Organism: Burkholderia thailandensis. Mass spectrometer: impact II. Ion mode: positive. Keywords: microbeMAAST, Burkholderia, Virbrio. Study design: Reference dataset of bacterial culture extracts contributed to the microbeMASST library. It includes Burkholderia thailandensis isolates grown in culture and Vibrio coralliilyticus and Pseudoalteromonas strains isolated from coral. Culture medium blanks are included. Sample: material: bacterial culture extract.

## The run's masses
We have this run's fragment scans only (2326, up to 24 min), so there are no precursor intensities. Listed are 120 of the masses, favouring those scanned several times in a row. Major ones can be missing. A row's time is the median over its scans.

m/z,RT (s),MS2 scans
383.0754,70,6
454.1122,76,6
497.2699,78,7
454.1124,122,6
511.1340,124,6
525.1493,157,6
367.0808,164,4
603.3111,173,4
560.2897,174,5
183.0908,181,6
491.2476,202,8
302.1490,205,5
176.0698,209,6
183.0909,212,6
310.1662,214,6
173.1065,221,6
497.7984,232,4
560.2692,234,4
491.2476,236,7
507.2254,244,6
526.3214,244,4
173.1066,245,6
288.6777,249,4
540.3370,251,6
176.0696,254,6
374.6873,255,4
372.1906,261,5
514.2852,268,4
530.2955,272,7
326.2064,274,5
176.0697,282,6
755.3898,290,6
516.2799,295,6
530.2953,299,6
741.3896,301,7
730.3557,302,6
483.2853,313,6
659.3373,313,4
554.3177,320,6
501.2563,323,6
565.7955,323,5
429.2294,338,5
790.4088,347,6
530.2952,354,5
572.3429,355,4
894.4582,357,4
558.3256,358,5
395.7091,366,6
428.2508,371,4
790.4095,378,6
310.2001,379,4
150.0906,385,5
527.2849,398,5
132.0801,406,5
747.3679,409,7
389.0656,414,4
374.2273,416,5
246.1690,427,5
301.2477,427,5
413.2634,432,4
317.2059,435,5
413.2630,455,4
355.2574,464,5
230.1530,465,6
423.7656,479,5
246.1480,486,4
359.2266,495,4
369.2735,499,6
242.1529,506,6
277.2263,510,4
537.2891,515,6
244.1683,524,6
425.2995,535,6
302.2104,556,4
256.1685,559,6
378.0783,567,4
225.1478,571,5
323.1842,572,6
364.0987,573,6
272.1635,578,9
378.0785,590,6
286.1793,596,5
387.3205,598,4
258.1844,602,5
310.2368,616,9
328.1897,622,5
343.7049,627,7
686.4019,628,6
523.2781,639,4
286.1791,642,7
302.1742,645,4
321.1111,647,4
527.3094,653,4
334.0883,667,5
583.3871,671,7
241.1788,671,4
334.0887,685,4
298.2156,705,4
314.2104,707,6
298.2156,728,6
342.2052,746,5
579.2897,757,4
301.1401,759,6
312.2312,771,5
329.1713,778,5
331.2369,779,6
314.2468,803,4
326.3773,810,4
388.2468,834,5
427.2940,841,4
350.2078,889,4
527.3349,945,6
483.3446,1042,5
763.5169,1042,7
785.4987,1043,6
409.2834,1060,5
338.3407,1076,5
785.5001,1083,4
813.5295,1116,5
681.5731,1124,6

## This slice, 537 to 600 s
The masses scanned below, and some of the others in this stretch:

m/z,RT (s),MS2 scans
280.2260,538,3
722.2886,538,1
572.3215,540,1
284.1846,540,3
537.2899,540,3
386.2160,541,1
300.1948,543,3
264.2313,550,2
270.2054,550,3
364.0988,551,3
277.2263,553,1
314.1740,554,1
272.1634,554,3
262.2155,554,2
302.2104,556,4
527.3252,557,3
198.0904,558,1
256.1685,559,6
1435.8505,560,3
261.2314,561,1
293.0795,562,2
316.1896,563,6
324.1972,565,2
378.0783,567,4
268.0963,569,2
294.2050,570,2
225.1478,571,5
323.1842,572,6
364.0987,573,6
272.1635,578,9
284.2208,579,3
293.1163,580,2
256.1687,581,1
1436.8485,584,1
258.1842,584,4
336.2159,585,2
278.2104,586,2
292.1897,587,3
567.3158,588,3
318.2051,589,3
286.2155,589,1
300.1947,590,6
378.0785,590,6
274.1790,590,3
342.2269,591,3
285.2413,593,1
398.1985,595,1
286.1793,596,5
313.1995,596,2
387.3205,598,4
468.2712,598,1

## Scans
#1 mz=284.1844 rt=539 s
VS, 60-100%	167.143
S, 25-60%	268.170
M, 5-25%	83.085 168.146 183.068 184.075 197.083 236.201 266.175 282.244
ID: The ion is C15H26NO4+. Estimated probability 1.00.
Assigned peaks:
  83.085 C6H11+
  167.143 C11H19O+
  266.175 C15H24NO3+

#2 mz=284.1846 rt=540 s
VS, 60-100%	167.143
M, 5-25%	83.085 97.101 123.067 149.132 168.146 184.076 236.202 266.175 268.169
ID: The ion is C15H26NO4+. Estimated probability 1.00.
Assigned peaks:
  83.085 C6H11+
  97.101 C7H13+
  149.132 C11H17+
  167.143 C11H19O+
  266.175 C15H24NO3+

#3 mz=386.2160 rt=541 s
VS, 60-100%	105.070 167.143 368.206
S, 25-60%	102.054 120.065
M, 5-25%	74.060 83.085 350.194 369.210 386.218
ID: Best ion formula, uncertain: C19H32NO7+. Estimated probability 0.50.
Assigned peaks:
  74.060 C3H8NO+
  83.085 C6H11+
  102.054 C4H8NO2+
  105.070 C8H9+
  120.065 C4H10NO3+
  167.143 C11H19O+
  368.206 C19H30NO6+
  386.218 C19H32NO7+ (precursor)

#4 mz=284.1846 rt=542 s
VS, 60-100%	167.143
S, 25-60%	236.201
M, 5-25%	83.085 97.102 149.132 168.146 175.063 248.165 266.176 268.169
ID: The ion is C15H26NO4+. Estimated probability 1.00.
Assigned peaks:
  83.085 C6H11+
  97.102 C7H13+
  149.132 C11H17+
  167.143 C11H19O+
  248.165 C15H22NO2+
  266.176 C15H24NO3+

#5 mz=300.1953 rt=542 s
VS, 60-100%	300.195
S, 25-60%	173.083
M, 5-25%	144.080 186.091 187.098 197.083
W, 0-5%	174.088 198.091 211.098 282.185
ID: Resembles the [M+H]+ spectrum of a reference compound (CCCCCCCCCc1c(C)c(O)c2ccccc2[n+]1[O-], m/z 302.2115); the precursor differs by -H2. 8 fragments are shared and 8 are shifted. So [M+H]+ of C19H25NO2. Most simply two fewer hydrogens (one more ring or double bond), position undetermined. The formula is firmer than the structure.
Assigned peaks:
  144.080 C10H10N+
  173.083 C11H11NO+•
  186.091 C12H12NO+
  187.098 C12H13NO+•
  197.083 C13H11NO+•
  198.091 C13H12NO+
  282.185 C19H24NO+
  300.195 C19H26NO2+ (precursor)

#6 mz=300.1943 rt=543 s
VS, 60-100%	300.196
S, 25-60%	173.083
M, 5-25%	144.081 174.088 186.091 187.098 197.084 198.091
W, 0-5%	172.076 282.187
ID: Likely formula C19H25NO2 ([M+H]+, ion C19H26NO2+). Estimated probability 0.98. Class: Quinolines and derivatives.
Assigned peaks:
  144.081 C10H10N+
  172.076 C11H10NO+
  173.083 C11H11NO+•
  186.091 C12H12NO+
  187.098 C12H13NO+•
  197.084 C13H11NO+•
  198.091 C13H12NO+
  300.196 C19H26NO2+ (precursor)

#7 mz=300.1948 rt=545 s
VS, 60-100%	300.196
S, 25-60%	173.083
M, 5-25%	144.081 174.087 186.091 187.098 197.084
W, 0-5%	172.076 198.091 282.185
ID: Likely formula C19H25NO2 ([M+H]+, ion C19H26NO2+). Estimated probability 0.94. Class: Quinolines and derivatives.
Assigned peaks:
  144.081 C10H10N+
  172.076 C11H10NO+
  173.083 C11H11NO+•
  186.091 C12H12NO+
  187.098 C12H13NO+•
  197.084 C13H11NO+•
  198.091 C13H12NO+
  282.185 C19H24NO+
  300.196 C19H26NO2+ (precursor)
Possible structures for C19H25NO2 [M+H]+ (probability):
  44% 1-hydroxy-3-methyl-2-[(E)-non-2-enyl]quinolin-4-one, CCCCCCC=CCc1c(C)c(=O)c2ccccc2n1O
  5% 2-[(E)-1-hydroxynon-2-enyl]-3-methyl-1H-quinolin-4-one, CCCCCCC=CC(O)c1[nH]c2ccccc2c(=O)c1C
  51% something else

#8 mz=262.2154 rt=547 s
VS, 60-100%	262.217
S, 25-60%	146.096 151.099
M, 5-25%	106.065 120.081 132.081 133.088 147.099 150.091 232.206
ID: Likely formula C17H27NO ([M+H]+, ion C17H28NO+). Estimated probability 0.84.
Assigned peaks:
  106.065 C7H8N+
  120.081 C8H10N+
  132.081 C9H10N+
  146.096 C10H12N+
  150.091 C9H12NO+
  151.099 C9H13NO+•
  232.206 C16H26N+
  262.217 C17H28NO+ (precursor)

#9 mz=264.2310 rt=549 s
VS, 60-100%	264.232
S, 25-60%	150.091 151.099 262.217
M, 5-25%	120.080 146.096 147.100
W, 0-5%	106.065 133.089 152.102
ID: Likely formula C17H29NO ([M+H]+, ion C17H30NO+). Estimated probability 0.72.
Assigned peaks:
  106.065 C7H8N+
  120.080 C8H10N+
  150.091 C9H12NO+
  151.099 C9H13NO+•
  264.232 C17H30NO+ (precursor)

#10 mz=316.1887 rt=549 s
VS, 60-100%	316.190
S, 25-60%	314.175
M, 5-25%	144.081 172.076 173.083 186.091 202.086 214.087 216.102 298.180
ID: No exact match. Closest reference: a known compound, CCCCCCCCCc1c(C)c(O)c2ccccc2[n+]1[O-] ([M+H]+ 302.2115), shifted by +13.9793 (+O -H2). (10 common, 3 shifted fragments) Ion C19H26NO3+, neutral C19H25NO3. The scaffold is a hypothesis.
Assigned peaks:
  144.081 C10H10N+
  172.076 C11H10NO+
  173.083 C11H11NO+•
  186.091 C12H12NO+
  202.086 C12H12NO2+
  214.087 C13H12NO2+
  298.180 C19H24NO2+
  316.190 C19H26NO3+ (precursor)

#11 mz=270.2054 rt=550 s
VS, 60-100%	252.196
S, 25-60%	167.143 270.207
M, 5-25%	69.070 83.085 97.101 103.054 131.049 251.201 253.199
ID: Likely formula C15H27NO3 ([M+H]+, ion C15H28NO3+). Estimated probability 0.71.
Assigned peaks:
  69.070 C5H9+
  83.085 C6H11+
  97.101 C7H13+
  103.054 C8H7+
  131.049 C9H7O+
  167.143 C11H19O+
  252.196 C15H26NO2+
  270.207 C15H28NO3+ (precursor)

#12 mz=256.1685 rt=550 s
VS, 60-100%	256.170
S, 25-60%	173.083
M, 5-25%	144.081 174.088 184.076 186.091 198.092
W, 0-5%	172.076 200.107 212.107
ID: The ion is C17H22NO+. Estimated probability 1.00. Class: Quinolines and derivatives.
Assigned peaks:
  144.081 C10H10N+
  172.076 C11H10NO+
  173.083 C11H11NO+•
  184.076 C12H10NO+
  186.091 C12H12NO+
  198.092 C13H12NO+
  200.107 C13H14NO+
  212.107 C14H14NO+
  256.170 C17H22NO+ (precursor)

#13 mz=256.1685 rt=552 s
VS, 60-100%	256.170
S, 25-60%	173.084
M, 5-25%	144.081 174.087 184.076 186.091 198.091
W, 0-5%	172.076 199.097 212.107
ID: The ion is C17H22NO+. Estimated probability 1.00. Class: Quinolines and derivatives.
Assigned peaks:
  144.081 C10H10N+
  172.076 C11H10NO+
  173.084 C11H11NO+•
  184.076 C12H10NO+
  186.091 C12H12NO+
  198.091 C13H12NO+
  212.107 C14H14NO+
  256.170 C17H22NO+ (precursor)

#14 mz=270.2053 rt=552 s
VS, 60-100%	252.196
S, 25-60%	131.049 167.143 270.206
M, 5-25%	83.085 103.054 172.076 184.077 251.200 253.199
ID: The ion is C15H28NO3+. Estimated probability 0.98.
Assigned peaks:
  83.085 C6H11+
  103.054 C8H7+
  131.049 C9H7O+
  167.143 C11H19O+
  252.196 C15H26NO2+
  270.206 C15H28NO3+ (precursor)

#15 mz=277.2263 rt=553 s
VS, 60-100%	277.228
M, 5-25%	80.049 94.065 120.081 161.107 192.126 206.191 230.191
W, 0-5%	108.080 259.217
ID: Best ion formula, uncertain: C17H29N2O+. Estimated probability 0.82.
Assigned peaks:
  80.049 C5H6N+
  94.065 C6H8N+
  108.080 C7H10N+
  120.081 C8H10N+
  161.107 C10H13N2+
  192.126 C11H16N2O+•
  206.191 C14H24N+
  259.217 C17H27N2+
  277.228 C17H29N2O+ (precursor)

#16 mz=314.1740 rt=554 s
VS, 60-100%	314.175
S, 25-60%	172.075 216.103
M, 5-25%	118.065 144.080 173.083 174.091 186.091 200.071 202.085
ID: The ion is C19H24NO3+. Estimated probability 0.94. Class: Quinolines and derivatives.
Assigned peaks:
  118.065 C8H8N+
  144.080 C10H10N+
  172.075 C11H10NO+
  173.083 C11H11NO+•
  174.091 C11H12NO+
  186.091 C12H12NO+
  200.071 C12H10NO2+
  202.085 C12H12NO2+
  314.175 C19H24NO3+ (precursor)

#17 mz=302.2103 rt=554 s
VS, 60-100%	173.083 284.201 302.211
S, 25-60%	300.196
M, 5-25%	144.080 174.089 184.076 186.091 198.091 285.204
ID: Likely formula C19H27NO2 ([M+H]+, ion C19H28NO2+). Estimated probability 1.00. Class: Quinolines and derivatives.
Assigned peaks:
  144.080 C10H10N+
  173.083 C11H11NO+•
  186.091 C12H12NO+
  284.201 C19H26NO+
  302.211 C19H28NO2+ (precursor)
Possible structures for C19H27NO2 [M+H]+ (probability):
  26% CCCCCCCCCc1c(C)c(O)c2ccccc2[n+]1[O-]
  4% Cc1c(CCCCCCCCCO)[nH]c2ccccc2c1=O (in silico)
  70% something else

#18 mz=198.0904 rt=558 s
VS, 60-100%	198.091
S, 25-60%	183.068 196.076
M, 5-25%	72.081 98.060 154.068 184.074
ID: Likely formula C13H11NO ([M+H]+, ion C13H12NO+).

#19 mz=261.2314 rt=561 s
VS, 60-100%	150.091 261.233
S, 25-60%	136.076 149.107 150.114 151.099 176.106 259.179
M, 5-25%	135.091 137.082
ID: Small ions: 149.107 C9H13N2+, 135.091 C8H11N2+.

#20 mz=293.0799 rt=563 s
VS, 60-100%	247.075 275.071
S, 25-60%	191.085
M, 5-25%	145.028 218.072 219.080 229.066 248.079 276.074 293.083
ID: Likely formula C18H12O4 ([M+H]+, ion C18H13O4+). Estimated probability 0.99.
Assigned peaks:
  145.028 C9H5O2+
  191.085 C15H11+
  218.072 C16H10O+•
  219.080 C16H11O+
  247.075 C17H11O2+
  275.071 C18H11O3+
  293.083 C18H13O4+ (precursor)
Possible structures for C18H12O4 [M+H]+ (probability):
  24% Polyporic acid, O=C1C(O)=C(c2ccccc2)C(=O)C(O)=C1c1ccccc1
  6% triphenylene-1,2,3,4-tetrol, Oc1c(O)c(O)c2c3ccccc3c3ccccc3c2c1O
  4% O=C1OC(O)c2cccc3ccc(-c4ccc(O)cc4)c1c23
  66% something else

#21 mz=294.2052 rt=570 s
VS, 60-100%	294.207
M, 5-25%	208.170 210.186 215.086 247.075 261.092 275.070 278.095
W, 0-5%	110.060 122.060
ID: Small ions: 122.060 C7H8NO+, 110.060 C6H8NO+.

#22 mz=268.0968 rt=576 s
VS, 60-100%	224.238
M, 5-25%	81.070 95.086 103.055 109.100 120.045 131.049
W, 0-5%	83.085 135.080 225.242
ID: Best ion formula, uncertain: C16H14NO3+. This scan alone may not settle the call. Much of the strong signal is not assigned to this ion.

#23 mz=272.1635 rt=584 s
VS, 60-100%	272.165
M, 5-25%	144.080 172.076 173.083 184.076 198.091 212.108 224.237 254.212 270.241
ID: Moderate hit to HMHQ-N-oxide:db, CCCCC=CCc1c(C)c(O)c2ccccc2[n+]1[O-]; C17H21NO2 as [M+H]+. The formula is firmer than the structure.
Assigned peaks:
  144.080 C10H10N+
  172.076 C11H10NO+
  173.083 C11H11NO+•
  184.076 C12H10NO+
  198.091 C13H12NO+
  272.165 C17H22NO2+ (precursor)

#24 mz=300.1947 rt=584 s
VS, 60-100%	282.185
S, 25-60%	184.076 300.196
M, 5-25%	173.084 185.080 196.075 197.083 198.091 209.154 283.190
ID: Best formula C19H25NO2 as [M+H]+; not identified further.
Assigned peaks:
  184.076 C12H10NO+
  197.083 C13H11NO+•
  198.091 C13H12NO+
  209.154 C13H21O2+
  282.185 C19H24NO+
  300.196 C19H26NO2+ (precursor)

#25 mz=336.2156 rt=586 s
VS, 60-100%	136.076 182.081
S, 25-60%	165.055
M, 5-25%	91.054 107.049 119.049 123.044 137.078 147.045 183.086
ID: Neutral formula C19H29NO4 ([M+H]+); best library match C10:0 N-Acyl Tyrosine, SMILES CCCCCCCCCC(=O)NC(Cc1ccc(O)cc1)C(=O)O. (Carboxylic acids and derivatives).
Assigned peaks:
  91.054 C7H7+ benzyl/tropylium
  119.049 C8H7O+
  123.044 C7H7O2+
  136.076 C8H10NO+ tyrosine immonium
  165.055 C9H9O3+
  182.081 C9H12NO3+

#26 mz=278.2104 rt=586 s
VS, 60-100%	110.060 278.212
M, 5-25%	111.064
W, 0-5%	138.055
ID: The ion is C17H28NO2+. Estimated probability 0.99.
Assigned peaks:
  110.060 C6H8NO+
  138.055 C7H8NO2+
  278.212 C17H28NO2+ (precursor)
Possible structures for C17H27NO2 [M+H]+ (probability):
  15% N-(4-hydroxyphenyl)undecanamide, CCCCCCCCCCC(=O)Nc1ccc(O)cc1
  85% something else

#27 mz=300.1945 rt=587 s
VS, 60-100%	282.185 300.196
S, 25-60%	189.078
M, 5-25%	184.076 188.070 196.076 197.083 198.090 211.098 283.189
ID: The ion is C19H26NO2+. Estimated probability 1.00. Class: Quinolines and derivatives.
Assigned peaks:
  184.076 C12H10NO+
  188.070 C11H10NO2+
  189.078 C11H11NO2+•
  197.083 C13H11NO+•
  198.090 C13H12NO+
  211.098 C14H13NO+•
  282.185 C19H24NO+
  300.196 C19H26NO2+ (precursor)

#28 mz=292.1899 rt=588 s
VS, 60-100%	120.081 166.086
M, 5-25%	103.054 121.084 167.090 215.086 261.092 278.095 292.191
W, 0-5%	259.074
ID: [M+H]+ of C17H25NO3; best candidate, uncertain: Phe-C8:0, CCCCCCCC(=O)NC(Cc1ccccc1)C(=O)O. Estimated probability 0.68. Class: Carboxylic acids and derivatives.
Assigned peaks:
  103.054 C8H7+
  120.081 C8H10N+
  166.086 C9H12NO2+
  292.191 C17H26NO3+ (precursor)
Possible structures for C17H25NO3 [M+H]+ (probability):
  68% Phe-C8:0, CCCCCCCC(=O)NC(Cc1ccccc1)C(=O)O
  32% something else

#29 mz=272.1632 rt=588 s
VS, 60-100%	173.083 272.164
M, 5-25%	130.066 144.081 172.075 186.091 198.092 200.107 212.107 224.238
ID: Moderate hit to HMHQ-N-oxide:db, CCCCC=CCc1c(C)c(O)c2ccccc2[n+]1[O-]; C17H21NO2 as [M+H]+. The formula is firmer than the structure.
Assigned peaks:
  130.066 C9H8N+
  144.081 C10H10N+
  172.075 C11H10NO+
  173.083 C11H11NO+•
  186.091 C12H12NO+
  198.092 C13H12NO+
  200.107 C13H14NO+
  212.107 C14H14NO+
  272.164 C17H22NO2+ (precursor)

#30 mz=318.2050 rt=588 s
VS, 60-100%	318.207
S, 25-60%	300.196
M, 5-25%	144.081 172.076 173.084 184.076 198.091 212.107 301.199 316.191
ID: Formula only (level 4): ion C19H28NO3+; adduct uncertain.
Assigned peaks:
  144.081 C10H10N+
  172.076 C11H10NO+
  173.084 C11H11NO+•
  300.196 C19H26NO2+
  318.207 C19H28NO3+ (precursor)

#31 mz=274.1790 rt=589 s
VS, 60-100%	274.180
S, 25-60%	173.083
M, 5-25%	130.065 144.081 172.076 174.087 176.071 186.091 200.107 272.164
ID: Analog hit: a known compound | CCCCCCCCCc1c(C)c(O)c2ccccc2[n+]1[O-] | [M+H]+ | delta -28.0313 | -C2H4. 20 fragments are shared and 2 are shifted. Likely C17H23NO2, observed as [M+H]+.
Assigned peaks:
  130.065 C9H8N+
  144.081 C10H10N+
  172.076 C11H10NO+
  173.083 C11H11NO+•
  176.071 C10H10NO2+
  186.091 C12H12NO+
  200.107 C13H14NO+
  274.180 C17H24NO2+ (precursor)

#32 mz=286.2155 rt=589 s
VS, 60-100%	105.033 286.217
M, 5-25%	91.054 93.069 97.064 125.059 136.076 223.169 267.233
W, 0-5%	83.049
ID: Best ion formula, uncertain: C19H28NO+. Estimated probability 0.56.
Assigned peaks:
  83.049 C5H7O+
  91.054 C7H7+
  93.069 C7H9+
  97.064 C6H9O+
  105.033 C7H5O+
  136.076 C8H10NO+
  286.217 C19H28NO+ (precursor)

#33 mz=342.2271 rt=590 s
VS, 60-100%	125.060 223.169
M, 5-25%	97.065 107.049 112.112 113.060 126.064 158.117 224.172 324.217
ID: The ion is C18H32NO5+. Estimated probability 0.95.
Assigned peaks:
  97.065 C6H9O+
  107.049 C7H7O+
  112.112 C7H14N+
  113.060 C6H9O2+
  125.060 C7H9O2+
  158.117 C8H16NO2+
  223.169 C14H23O2+
  324.217 C18H30NO4+

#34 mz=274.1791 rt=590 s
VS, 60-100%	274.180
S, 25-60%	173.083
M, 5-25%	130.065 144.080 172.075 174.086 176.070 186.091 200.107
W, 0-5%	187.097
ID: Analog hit: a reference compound | CCCCCCCCCc1c(C)c(O)c2ccccc2[n+]1[O-] | [M+H]+ | delta -28.0313 | -C2H4. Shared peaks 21, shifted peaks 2. Likely C17H23NO2, observed as [M+H]+.
Assigned peaks:
  130.065 C9H8N+
  144.080 C10H10N+
  172.075 C11H10NO+
  173.083 C11H11NO+•
  176.070 C10H10NO2+
  186.091 C12H12NO+
  200.107 C13H14NO+
  274.180 C17H24NO2+ (precursor)

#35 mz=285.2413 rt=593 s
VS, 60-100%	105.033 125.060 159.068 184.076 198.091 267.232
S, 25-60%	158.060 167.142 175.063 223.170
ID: Mass differences fit H2O to 267.232.

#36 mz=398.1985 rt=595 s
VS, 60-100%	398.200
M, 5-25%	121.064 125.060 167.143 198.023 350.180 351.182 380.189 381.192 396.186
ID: Mass differences fit H2O to 380.189. Small ions: 125.060 C7H9O2+, 121.064 C8H9O+.

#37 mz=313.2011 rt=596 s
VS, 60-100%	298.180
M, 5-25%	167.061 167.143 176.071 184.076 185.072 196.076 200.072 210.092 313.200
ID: Small ions: 167.143 C11H19O+, 167.061 C11H7N2+.

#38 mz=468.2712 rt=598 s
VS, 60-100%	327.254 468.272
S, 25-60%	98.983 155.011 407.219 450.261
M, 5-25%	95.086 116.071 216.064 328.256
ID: The ion is C21H43NO8P+. Estimated probability 0.92. Class: Glycerophospholipids.
Assigned peaks:
  95.086 C7H11+
  98.983 H4O4P+
  116.071 C5H10NO2+
  155.011 C3H8O5P+
  407.219 C19H36O7P+
  450.261 C21H41NO7P+
  468.272 C21H43NO8P+ (precursor)

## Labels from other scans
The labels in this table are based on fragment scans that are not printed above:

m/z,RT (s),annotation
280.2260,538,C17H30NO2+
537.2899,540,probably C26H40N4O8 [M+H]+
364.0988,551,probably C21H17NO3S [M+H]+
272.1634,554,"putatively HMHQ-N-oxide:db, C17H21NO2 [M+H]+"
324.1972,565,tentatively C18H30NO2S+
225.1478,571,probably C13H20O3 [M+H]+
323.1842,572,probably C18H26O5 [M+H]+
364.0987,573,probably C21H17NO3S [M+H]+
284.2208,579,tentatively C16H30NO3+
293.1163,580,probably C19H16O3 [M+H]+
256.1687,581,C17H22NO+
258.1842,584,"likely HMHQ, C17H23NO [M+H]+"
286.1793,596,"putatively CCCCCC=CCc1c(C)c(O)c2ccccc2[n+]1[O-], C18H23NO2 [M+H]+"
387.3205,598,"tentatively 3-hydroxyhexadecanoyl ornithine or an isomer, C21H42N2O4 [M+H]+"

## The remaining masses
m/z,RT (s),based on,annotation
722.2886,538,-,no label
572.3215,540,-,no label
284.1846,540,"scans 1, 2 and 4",C15H26NO4+
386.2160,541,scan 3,tentatively C19H32NO7+
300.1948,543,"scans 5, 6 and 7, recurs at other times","probably C19H25NO2 [M+H]+ (perhaps background, or a peak's tail)"
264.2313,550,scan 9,probably C17H29NO [M+H]+
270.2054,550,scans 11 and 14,probably C15H27NO3 [M+H]+
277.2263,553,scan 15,tentatively C17H29N2O+
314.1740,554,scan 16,C19H24NO3+
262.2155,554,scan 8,probably C17H27NO [M+H]+
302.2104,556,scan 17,probably C19H27NO2 [M+H]+
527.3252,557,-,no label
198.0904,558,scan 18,probably C13H11NO [M+H]+
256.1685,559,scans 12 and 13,C17H22NO+
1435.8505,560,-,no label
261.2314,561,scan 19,no label
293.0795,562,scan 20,probably C18H12O4 [M+H]+
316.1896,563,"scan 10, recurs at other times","probably C19H25NO3 [M+H]+ (perhaps background, or a peak's tail)"
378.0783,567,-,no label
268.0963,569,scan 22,tentatively C16H14NO3+ (the spectrum may be mixed)
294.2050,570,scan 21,no label
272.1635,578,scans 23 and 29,"tentatively HMHQ-N-oxide:db or an isomer, C17H21NO2 [M+H]+"
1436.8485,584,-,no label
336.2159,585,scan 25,"putatively C10:0 N-Acyl Tyrosine, C19H29NO4 [M+H]+"
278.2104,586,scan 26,C17H28NO2+
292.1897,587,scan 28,"tentatively Phe-C8:0, C17H25NO3 [M+H]+"
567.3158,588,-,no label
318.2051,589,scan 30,C19H28NO3+
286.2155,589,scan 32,tentatively C19H28NO+
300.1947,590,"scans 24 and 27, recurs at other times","probably C19H25NO2 [M+H]+ (perhaps background, or a peak's tail)"
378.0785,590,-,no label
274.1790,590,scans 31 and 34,probably C17H23NO2 [M+H]+
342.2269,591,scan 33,C18H32NO5+
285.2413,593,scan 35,no label
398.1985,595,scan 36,no label
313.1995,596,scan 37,no label
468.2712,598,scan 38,C21H43NO8P+